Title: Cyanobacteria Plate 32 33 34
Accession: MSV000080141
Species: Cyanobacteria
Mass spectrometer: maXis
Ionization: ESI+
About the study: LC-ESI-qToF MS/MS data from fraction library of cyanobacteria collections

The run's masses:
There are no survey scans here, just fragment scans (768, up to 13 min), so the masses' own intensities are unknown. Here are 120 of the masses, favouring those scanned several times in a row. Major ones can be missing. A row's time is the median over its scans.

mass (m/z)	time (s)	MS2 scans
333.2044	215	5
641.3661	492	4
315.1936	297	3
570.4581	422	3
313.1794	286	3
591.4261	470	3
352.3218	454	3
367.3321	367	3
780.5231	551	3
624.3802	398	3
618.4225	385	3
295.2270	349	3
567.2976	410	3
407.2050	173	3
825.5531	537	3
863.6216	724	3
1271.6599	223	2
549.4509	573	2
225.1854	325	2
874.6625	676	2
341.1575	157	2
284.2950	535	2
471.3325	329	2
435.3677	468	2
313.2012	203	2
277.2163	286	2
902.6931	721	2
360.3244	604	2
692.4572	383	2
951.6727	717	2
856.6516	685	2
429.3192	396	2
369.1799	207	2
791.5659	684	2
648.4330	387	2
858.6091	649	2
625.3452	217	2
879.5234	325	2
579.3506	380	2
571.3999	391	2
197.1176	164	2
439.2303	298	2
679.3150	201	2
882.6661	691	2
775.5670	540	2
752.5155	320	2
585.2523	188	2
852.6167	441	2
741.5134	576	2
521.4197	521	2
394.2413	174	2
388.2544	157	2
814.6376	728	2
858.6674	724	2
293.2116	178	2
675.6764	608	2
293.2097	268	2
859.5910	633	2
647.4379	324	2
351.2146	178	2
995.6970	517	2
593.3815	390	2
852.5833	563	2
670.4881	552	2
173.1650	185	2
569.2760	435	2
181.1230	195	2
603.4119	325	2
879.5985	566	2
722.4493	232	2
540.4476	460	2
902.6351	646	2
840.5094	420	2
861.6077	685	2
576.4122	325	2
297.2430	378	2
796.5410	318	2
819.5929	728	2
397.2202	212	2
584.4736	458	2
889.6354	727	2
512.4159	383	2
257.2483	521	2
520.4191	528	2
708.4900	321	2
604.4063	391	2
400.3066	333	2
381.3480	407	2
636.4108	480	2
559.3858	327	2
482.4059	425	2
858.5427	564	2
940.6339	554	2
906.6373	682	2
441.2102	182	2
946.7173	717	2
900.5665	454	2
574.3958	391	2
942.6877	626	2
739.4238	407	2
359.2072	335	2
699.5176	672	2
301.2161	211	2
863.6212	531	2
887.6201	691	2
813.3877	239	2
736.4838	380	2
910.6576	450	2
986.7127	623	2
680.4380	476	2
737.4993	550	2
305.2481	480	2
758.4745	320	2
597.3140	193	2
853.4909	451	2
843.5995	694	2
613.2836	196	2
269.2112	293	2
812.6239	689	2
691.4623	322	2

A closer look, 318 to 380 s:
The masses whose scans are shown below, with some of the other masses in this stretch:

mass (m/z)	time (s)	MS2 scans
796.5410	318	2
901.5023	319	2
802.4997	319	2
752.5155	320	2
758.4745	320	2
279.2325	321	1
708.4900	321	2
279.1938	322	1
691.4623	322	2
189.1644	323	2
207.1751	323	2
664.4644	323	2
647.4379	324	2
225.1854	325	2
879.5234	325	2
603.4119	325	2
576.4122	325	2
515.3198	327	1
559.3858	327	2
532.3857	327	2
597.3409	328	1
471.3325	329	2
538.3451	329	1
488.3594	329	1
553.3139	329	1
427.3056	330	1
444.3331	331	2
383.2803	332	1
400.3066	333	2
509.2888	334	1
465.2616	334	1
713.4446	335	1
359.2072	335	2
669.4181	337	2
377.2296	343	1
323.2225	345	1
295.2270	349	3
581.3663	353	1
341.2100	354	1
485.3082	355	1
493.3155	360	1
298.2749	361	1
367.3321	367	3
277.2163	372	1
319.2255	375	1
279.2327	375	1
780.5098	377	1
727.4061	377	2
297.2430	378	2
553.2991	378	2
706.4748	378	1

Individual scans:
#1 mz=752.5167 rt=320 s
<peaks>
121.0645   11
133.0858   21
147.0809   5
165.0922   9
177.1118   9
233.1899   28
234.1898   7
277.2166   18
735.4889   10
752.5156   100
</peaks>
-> C38H74NO13+; most likely C38H70O13 as [M+NH4]+. No structure assigned. Estimated probability 0.96.
Chance of each structure for C38H70O13 [M+NH4]+: CC(C)(C)CC(C)(C)c1ccc(OCCOCCOCCOCCOCCOCCOCCOCCOCCOCCOCCOCCO)cc1: 48%; CCCCCCCCc1ccc(OCCOCCOCCOCCOCCOCCOCCOCCOCCOCCOCCOCCO)cc1: 12%; not listed: 40%

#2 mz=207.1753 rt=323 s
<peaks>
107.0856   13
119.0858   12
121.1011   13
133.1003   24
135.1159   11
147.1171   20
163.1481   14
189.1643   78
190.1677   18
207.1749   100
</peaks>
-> Composition C14H23O+; not identified further. Estimated probability 1.00.

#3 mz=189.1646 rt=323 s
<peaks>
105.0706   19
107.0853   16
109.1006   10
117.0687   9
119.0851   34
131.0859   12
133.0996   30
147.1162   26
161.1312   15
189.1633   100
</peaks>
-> Composition C14H21+; not identified further. A better scan would help confirm this. Estimated probability 0.98.

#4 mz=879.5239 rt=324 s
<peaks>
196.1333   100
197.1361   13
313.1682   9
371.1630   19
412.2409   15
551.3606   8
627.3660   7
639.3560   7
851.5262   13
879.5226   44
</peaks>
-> C47H71N6O10+; most likely C47H70N6O10 as [M+H]+. No structure assigned. Estimated probability 0.91.
Chance of each structure for C47H70N6O10 [M+H]+: dolastatin 16, CC1OC(=O)C(C)C(C(C)C)NC(=O)C2CCCN2C(=O)C(C(C)Cc2ccccc2)NC(=O)C2CCCN2C(=O)C(C(C)C)N(C)C(=O)C(C(C)C)OC(=O)C2CCCN2C1=O: 50%; not listed: 50%

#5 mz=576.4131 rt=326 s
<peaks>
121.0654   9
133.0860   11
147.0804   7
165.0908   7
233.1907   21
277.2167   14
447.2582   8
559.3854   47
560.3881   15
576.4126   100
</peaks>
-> Precursor loses NH3 to 559.3854. [M+NH4]+ of C30H54O9, probably Anapoe-X-114, CC(C)(C)CC(C)(C)c1ccc(OCCOCCOCCOCCOCCOCCOCCOCCO)cc1. Estimated probability 0.73.
Chance of each structure for C30H54O9 [M+NH4]+: Anapoe-X-114, CC(C)(C)CC(C)(C)c1ccc(OCCOCCOCCOCCOCCOCCOCCOCCO)cc1: 73%; CCCCCCCCc1ccc(OCCOCCOCCOCCOCCOCCOCCOCCO)cc1: 4%; not listed: 23%

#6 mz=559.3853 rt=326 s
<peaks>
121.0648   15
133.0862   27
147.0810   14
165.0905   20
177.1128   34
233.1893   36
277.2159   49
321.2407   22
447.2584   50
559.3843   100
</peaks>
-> Comes out with scan 5, and together they fit one molecule, C30H54O9, as [M+NH4]+ there and [M+H]+ here. That would make the ion C30H55O9+.
Chance of each structure for C30H54O9 [M+H]+: Anapoe-X-114, CC(C)(C)CC(C)(C)c1ccc(OCCOCCOCCOCCOCCOCCOCCOCCO)cc1: 46%; not listed: 54%

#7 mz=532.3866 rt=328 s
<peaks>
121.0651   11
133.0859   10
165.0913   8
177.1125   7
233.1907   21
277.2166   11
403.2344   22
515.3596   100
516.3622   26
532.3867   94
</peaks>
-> Precursor loses NH3 to 515.3596. [M+NH4]+ of C28H50O8, probably CC(C)(C)CC(C)(C)c1ccc(OCCOCCOCCOCCOCCOCCOCCO)cc1. Estimated probability 0.76. Likely class: Benzene and substituted derivatives.
Chance of each structure for C28H50O8 [M+NH4]+: CC(C)(C)CC(C)(C)c1ccc(OCCOCCOCCOCCOCCOCCOCCO)cc1: 76%; CCCCCC(C)(C)c1ccc(OCCOCCOCCOCCOCCOCCOCCO)cc1: 4%; not listed: 20%

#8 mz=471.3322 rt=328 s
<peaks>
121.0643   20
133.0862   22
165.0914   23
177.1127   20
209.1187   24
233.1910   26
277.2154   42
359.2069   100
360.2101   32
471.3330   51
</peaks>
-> Tentatively CC(C)(C)CC(C)(C)c1ccc(OCCOCCOCCOCCOCCOCCO)cc1 (C26H46O7, [M+H]+). Estimated probability 0.60. Likely class: Benzene and substituted derivatives.
Chance of each structure for C26H46O7 [M+H]+: CC(C)(C)CC(C)(C)c1ccc(OCCOCCOCCOCCOCCOCCO)cc1: 60%; not listed: 40%

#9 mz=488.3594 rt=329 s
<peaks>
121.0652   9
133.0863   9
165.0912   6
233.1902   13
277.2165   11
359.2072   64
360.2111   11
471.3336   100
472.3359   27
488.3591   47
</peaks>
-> Comes out with scan 8, and the two masses fit one molecule, C26H46O7, as [M+H]+ there and [M+NH4]+ here. Precursor loses NH3 to 471.3336. [M+NH4]+ of C26H46O7, probably CC(C)(C)CC(C)(C)c1ccc(OCCOCCOCCOCCOCCOCCO)cc1. Estimated probability 0.77.
Chance of each structure for C26H46O7 [M+NH4]+: CC(C)(C)CC(C)(C)c1ccc(OCCOCCOCCOCCOCCOCCO)cc1: 77%; not listed: 23%

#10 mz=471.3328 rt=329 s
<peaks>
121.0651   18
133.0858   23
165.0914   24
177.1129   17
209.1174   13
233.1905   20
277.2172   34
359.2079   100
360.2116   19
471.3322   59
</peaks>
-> Comes out with scan 9, and together they fit one molecule, C26H46O7, as [M+NH4]+ there and [M+H]+ here. Tentatively CC(C)(C)CC(C)(C)c1ccc(OCCOCCOCCOCCOCCOCCO)cc1 (C26H46O7, [M+H]+). Estimated probability 0.60.
Chance of each structure for C26H46O7 [M+H]+: CC(C)(C)CC(C)(C)c1ccc(OCCOCCOCCOCCOCCOCCO)cc1: 60%; not listed: 40%

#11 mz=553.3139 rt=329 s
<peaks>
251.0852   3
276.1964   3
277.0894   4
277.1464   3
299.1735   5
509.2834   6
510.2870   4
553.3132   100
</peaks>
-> Appears at about the same time as scan 7, and the two masses fit one molecule, C28H50O8, as [M+NH4]+ there and [M+K]+ here. That would make the ion C28H50KO8+.

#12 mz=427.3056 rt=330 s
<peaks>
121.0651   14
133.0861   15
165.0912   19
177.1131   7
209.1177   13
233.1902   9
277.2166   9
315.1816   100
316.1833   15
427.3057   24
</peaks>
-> [M+H]+ of C24H42O6, probably CC(C)(C)CC(C)(C)c1ccc(OCCOCCOCCOCCOCCO)cc1. Estimated probability 0.73.
Chance of each structure for C24H42O6 [M+H]+: CC(C)(C)CC(C)(C)c1ccc(OCCOCCOCCOCCOCCO)cc1: 73%; not listed: 27%

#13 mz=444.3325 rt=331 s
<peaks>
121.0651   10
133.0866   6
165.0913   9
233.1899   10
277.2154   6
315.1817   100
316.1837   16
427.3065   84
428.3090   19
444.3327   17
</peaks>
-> Elutes with scan 12, and the two masses fit one molecule, C24H42O6, as [M+H]+ there and [M+NH4]+ here. Precursor loses NH3 to 427.3065. [M+NH4]+ of C24H42O6, probably CC(C)(C)CC(C)(C)c1ccc(OCCOCCOCCOCCOCCO)cc1. Estimated probability 0.75.
Chance of each structure for C24H42O6 [M+NH4]+: CC(C)(C)CC(C)(C)c1ccc(OCCOCCOCCOCCOCCO)cc1: 75%; CCCCCC(C)(C)c1ccc(OCCOCCOCCOCCOCCO)cc1: 5%; not listed: 20%

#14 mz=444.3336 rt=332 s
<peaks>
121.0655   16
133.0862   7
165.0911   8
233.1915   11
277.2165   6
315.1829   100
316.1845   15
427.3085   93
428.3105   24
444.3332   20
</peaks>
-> Comes out with scan 12, and the two masses fit one molecule, C24H42O6, as [M+H]+ there and [M+NH4]+ here. That would make the ion C24H46NO6+.

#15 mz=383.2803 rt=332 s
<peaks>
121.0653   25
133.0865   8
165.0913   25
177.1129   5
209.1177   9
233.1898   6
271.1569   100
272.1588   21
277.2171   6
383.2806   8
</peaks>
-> Composition C22H39O5+; not identified further. Much of the strong signal is not assigned to this ion.

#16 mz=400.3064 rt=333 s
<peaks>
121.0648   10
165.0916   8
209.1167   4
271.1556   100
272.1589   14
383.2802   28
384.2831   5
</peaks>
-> Precursor loses NH3 to 383.2802. Tentatively Triton X-45(n=4), CC(C)(C)CC(C)(C)c1ccc(OCCOCCOCCOCCO)cc1 (C22H38O5, [M+NH4]+). Estimated probability 0.68. Likely class: Benzene and substituted derivatives.
Chance of each structure for C22H38O5 [M+NH4]+: Triton X-45(n=4), CC(C)(C)CC(C)(C)c1ccc(OCCOCCOCCOCCO)cc1: 68%; CCCCCC(C)(C)c1ccc(OCCOCCOCCOCCO)cc1: 3%; not listed: 29%

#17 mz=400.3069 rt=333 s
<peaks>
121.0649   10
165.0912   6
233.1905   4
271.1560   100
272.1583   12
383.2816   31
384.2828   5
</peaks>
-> Precursor loses NH3 to 383.2816. Composition C22H42NO5+; not identified further. This ion alone may not settle the call.

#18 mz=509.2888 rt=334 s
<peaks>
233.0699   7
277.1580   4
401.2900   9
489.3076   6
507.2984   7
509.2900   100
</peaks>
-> Comes out with scan 9, and the two masses fit one molecule, C26H46O7, as [M+NH4]+ there and [M+K]+ here. That would make the ion C26H46KO7+.

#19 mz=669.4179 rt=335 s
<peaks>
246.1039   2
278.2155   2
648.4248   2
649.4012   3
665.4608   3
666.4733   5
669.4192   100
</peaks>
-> Best ion formula, uncertain: C34H62NaO11+. This ion alone may not settle the call.

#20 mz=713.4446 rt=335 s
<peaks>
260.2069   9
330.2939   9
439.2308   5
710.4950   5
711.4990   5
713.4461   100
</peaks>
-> Best ion formula, uncertain: C36H66NaO12+. This ion alone may not settle the call.

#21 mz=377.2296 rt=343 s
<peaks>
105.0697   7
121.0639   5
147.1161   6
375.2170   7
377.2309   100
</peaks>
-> Best ion formula, uncertain: C20H34NaO5+. Estimated probability 0.71.
Chance of each structure for C20H34O5 [M+Na]+: CC1(C(O)CO)C=C2C(O)CC3C(C)(CO)CC(O)CC3(C)C2CC1: 37%; not listed: 63%

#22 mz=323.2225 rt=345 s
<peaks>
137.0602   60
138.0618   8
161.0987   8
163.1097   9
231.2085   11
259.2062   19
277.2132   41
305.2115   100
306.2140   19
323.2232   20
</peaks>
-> Precursor loses H2O to 305.2115, CH2O2 + H2O to 259.2062. No formula scored well. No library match.

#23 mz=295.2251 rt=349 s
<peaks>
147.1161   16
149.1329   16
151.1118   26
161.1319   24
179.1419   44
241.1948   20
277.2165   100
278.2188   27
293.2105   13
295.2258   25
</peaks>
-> C18H31O3+; most likely C18H30O3 as [M+H]+. No structure assigned. A better scan would help confirm this. Estimated probability 0.71.

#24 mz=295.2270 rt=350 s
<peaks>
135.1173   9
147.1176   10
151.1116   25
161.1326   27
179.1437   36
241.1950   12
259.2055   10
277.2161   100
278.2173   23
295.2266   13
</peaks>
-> C18H31O3+; most likely C18H30O3 as [M+H]+. No structure assigned. Estimated probability 0.89.

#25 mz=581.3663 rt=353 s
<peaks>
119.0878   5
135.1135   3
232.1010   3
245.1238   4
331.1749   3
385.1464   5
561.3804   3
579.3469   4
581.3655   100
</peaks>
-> Best ion formula, uncertain: C30H54NaO9+. This ion alone may not settle the call.

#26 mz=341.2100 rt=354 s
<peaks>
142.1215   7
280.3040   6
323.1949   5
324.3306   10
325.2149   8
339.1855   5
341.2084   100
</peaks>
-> Composition C20H30NaO3+; not identified further. This ion alone may not settle the call.

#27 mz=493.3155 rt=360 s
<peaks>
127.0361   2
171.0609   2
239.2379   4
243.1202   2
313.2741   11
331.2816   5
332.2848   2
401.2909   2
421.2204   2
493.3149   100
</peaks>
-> Best ion formula, uncertain: C26H46NaO7+. This spectrum alone may not be enough to confirm it. Estimated probability 0.63.

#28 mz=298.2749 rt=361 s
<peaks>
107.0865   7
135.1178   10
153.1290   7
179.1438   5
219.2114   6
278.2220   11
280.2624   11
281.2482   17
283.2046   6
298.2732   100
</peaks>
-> C18H36NO2+; most likely C18H35NO2 as [M+H]+. No structure assigned. Estimated probability 0.94.

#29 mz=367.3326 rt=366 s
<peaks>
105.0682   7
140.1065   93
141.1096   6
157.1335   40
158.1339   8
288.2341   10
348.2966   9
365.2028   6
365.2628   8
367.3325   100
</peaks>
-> Ranked ion formulas (unconfirmed): C22H43N2O2+, score 0.26. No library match.

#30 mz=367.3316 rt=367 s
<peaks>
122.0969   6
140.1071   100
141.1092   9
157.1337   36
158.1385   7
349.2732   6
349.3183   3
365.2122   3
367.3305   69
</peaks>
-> Best ion formula, uncertain: C22H43N2O2+. Estimated probability 0.57.

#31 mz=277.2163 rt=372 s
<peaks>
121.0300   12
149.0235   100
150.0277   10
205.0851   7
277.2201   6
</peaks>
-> Composition C18H29O2+; not identified further. A better scan would help confirm this. Much of the strong signal is not assigned to this ion.

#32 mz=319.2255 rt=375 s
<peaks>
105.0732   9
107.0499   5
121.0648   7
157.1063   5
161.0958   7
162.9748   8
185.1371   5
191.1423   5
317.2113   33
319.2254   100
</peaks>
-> Composition C18H32NaO3+; not identified further. A better scan would help confirm this.

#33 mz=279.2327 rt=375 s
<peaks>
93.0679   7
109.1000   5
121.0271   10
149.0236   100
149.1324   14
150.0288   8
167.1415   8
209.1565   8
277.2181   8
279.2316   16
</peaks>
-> Composition C18H31O2+; not identified further. A better scan would help confirm this. Much of the strong signal is not assigned to this ion.

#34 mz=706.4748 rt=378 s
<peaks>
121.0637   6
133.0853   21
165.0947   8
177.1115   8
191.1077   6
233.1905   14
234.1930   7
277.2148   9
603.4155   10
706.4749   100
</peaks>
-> Best ion formula, uncertain: C36H68NO12+. A better scan would help confirm this. Estimated probability 0.77.

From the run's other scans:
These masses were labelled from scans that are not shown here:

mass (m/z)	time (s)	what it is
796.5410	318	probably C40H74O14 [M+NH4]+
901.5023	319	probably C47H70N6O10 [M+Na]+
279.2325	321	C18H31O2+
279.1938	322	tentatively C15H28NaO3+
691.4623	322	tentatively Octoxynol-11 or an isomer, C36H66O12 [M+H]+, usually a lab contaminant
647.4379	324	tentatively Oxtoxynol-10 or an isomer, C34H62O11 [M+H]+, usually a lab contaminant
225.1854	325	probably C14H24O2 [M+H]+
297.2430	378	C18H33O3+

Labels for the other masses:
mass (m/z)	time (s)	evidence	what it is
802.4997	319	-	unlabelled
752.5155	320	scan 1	probably C38H70O13 [M+NH4]+
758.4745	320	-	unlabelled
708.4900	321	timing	probably [M+NH4]+ of the molecule that gives 691.4623 (tentatively Octoxynol-11 or an isomer), usually a lab contaminant
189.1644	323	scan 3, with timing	probably [M+H-2H2O]+ of the molecule that gives 225.1854 (C14H24O2)
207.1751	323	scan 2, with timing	probably [M+H-H2O]+ of the molecule that gives 225.1854 (C14H24O2)
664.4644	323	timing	probably [M+NH4]+ of the molecule that gives 647.4379 (tentatively Oxtoxynol-10 or an isomer), usually a lab contaminant
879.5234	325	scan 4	probably C47H70N6O10 [M+H]+
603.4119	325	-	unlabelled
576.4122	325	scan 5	likely Anapoe-X-114, C30H54O9 [M+NH4]+, usually a lab contaminant
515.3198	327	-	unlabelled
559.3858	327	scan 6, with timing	probably [M+H]+ of the molecule that gives 576.4122 (likely Anapoe-X-114), usually a lab contaminant
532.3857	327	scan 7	likely CC(C)(C)CC(C)(C)c1ccc(OCCOCCOCCOCCOCCOCCOCCO)cc1, C28H50O8 [M+NH4]+, usually a lab contaminant
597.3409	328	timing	probably [M+K]+ of the molecule that gives 576.4122 (likely Anapoe-X-114), usually a lab contaminant
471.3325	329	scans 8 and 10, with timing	probably [M+H]+ of the molecule that gives 488.3594 (C26H46O7), usually a lab contaminant
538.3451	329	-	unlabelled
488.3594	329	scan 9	likely CC(C)(C)CC(C)(C)c1ccc(OCCOCCOCCOCCOCCOCCO)cc1, C26H46O7 [M+NH4]+, usually a lab contaminant
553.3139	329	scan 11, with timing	probably [M+K]+ of the molecule that gives 532.3857 (C28H50O8), usually a lab contaminant
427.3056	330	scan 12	likely CC(C)(C)CC(C)(C)c1ccc(OCCOCCOCCOCCOCCO)cc1, C24H42O6 [M+H]+, usually a lab contaminant
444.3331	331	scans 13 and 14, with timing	probably [M+NH4]+ of the molecule that gives 427.3056 (likely CC(C)(C)CC(C)(C)c1ccc(OCCOCCOCCOCCOCCO)cc1), usually a lab contaminant
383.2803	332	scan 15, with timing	probably [M+H]+ of the molecule that gives 400.3066 (tentatively Triton X-45(n=4)), usually a lab contaminant
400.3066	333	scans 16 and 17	tentatively Triton X-45(n=4), C22H38O5 [M+NH4]+, usually a lab contaminant
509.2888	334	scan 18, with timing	probably [M+K]+ of the molecule that gives 488.3594 (C26H46O7), usually a lab contaminant
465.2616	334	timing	probably [M+K]+ of the molecule that gives 427.3056 (likely CC(C)(C)CC(C)(C)c1ccc(OCCOCCOCCOCCOCCO)cc1), usually a lab contaminant
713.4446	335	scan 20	tentatively C36H66NaO12+
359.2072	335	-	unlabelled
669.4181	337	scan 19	tentatively C34H62NaO11+
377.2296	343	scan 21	tentatively C20H34NaO5+
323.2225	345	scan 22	unlabelled
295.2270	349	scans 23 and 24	probably C18H30O3 [M+H]+
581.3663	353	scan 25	tentatively C30H54NaO9+
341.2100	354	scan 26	probably C20H30NaO3+
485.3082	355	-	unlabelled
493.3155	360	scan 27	tentatively C26H46NaO7+
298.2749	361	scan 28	probably C18H35NO2 [M+H]+
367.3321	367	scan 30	tentatively C22H43N2O2+
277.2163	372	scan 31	probably C18H29O2+ (the spectrum may be mixed)
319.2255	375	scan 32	probably C18H32NaO3+
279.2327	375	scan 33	probably C18H31O2+ (the spectrum may be mixed)
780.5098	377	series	likely an ethoxylated polymer, one of a series 44.026 Da apart in neutral mass
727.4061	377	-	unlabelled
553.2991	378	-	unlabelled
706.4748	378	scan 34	tentatively C36H68NO12+, in a PEG-type series, so probably a contaminant

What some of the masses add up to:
- At 322 s, 2 masses probably come from one molecule, tentatively Octoxynol-11 or an isomer (C36H66O12), usually a lab contaminant: 691.4623 [M+H]+ and 708.4900 [M+NH4]+.
- At 324 s, 2 masses probably come from one molecule, tentatively Oxtoxynol-10 or an isomer (C34H62O11), usually a lab contaminant: 647.4379 [M+H]+ and 664.4644 [M+NH4]+.
- At 325 s, 3 masses probably come from one molecule, C14H24O2: 225.1854 [M+H]+, 207.1751 [M+H-H2O]+ and 189.1644 [M+H-2H2O]+.
- At 325 s, 3 masses probably come from one molecule, likely Anapoe-X-114 (C30H54O9), usually a lab contaminant: 576.4122 [M+NH4]+, 559.3858 [M+H]+ and 597.3409 [M+K]+.
- At 327 s, 2 masses probably come from one molecule, likely CC(C)(C)CC(C)(C)c1ccc(OCCOCCOCCOCCOCCOCCOCCO)cc1 (C28H50O8), usually a lab contaminant: 532.3857 [M+NH4]+ and 553.3139 [M+K]+.
- At 329 s, 3 masses probably come from one molecule, likely CC(C)(C)CC(C)(C)c1ccc(OCCOCCOCCOCCOCCOCCO)cc1 (C26H46O7), usually a lab contaminant: 488.3594 [M+NH4]+, 471.3325 [M+H]+ and 509.2888 [M+K]+.
- At 330 s, 3 masses probably come from one molecule, likely CC(C)(C)CC(C)(C)c1ccc(OCCOCCOCCOCCOCCO)cc1 (C24H42O6), usually a lab contaminant: 427.3056 [M+H]+, 444.3331 [M+NH4]+ and 465.2616 [M+K]+.
- At 333 s, 2 masses probably come from one molecule, tentatively Triton X-45(n=4) (C22H38O5), usually a lab contaminant: 400.3066 [M+NH4]+ and 383.2803 [M+H]+.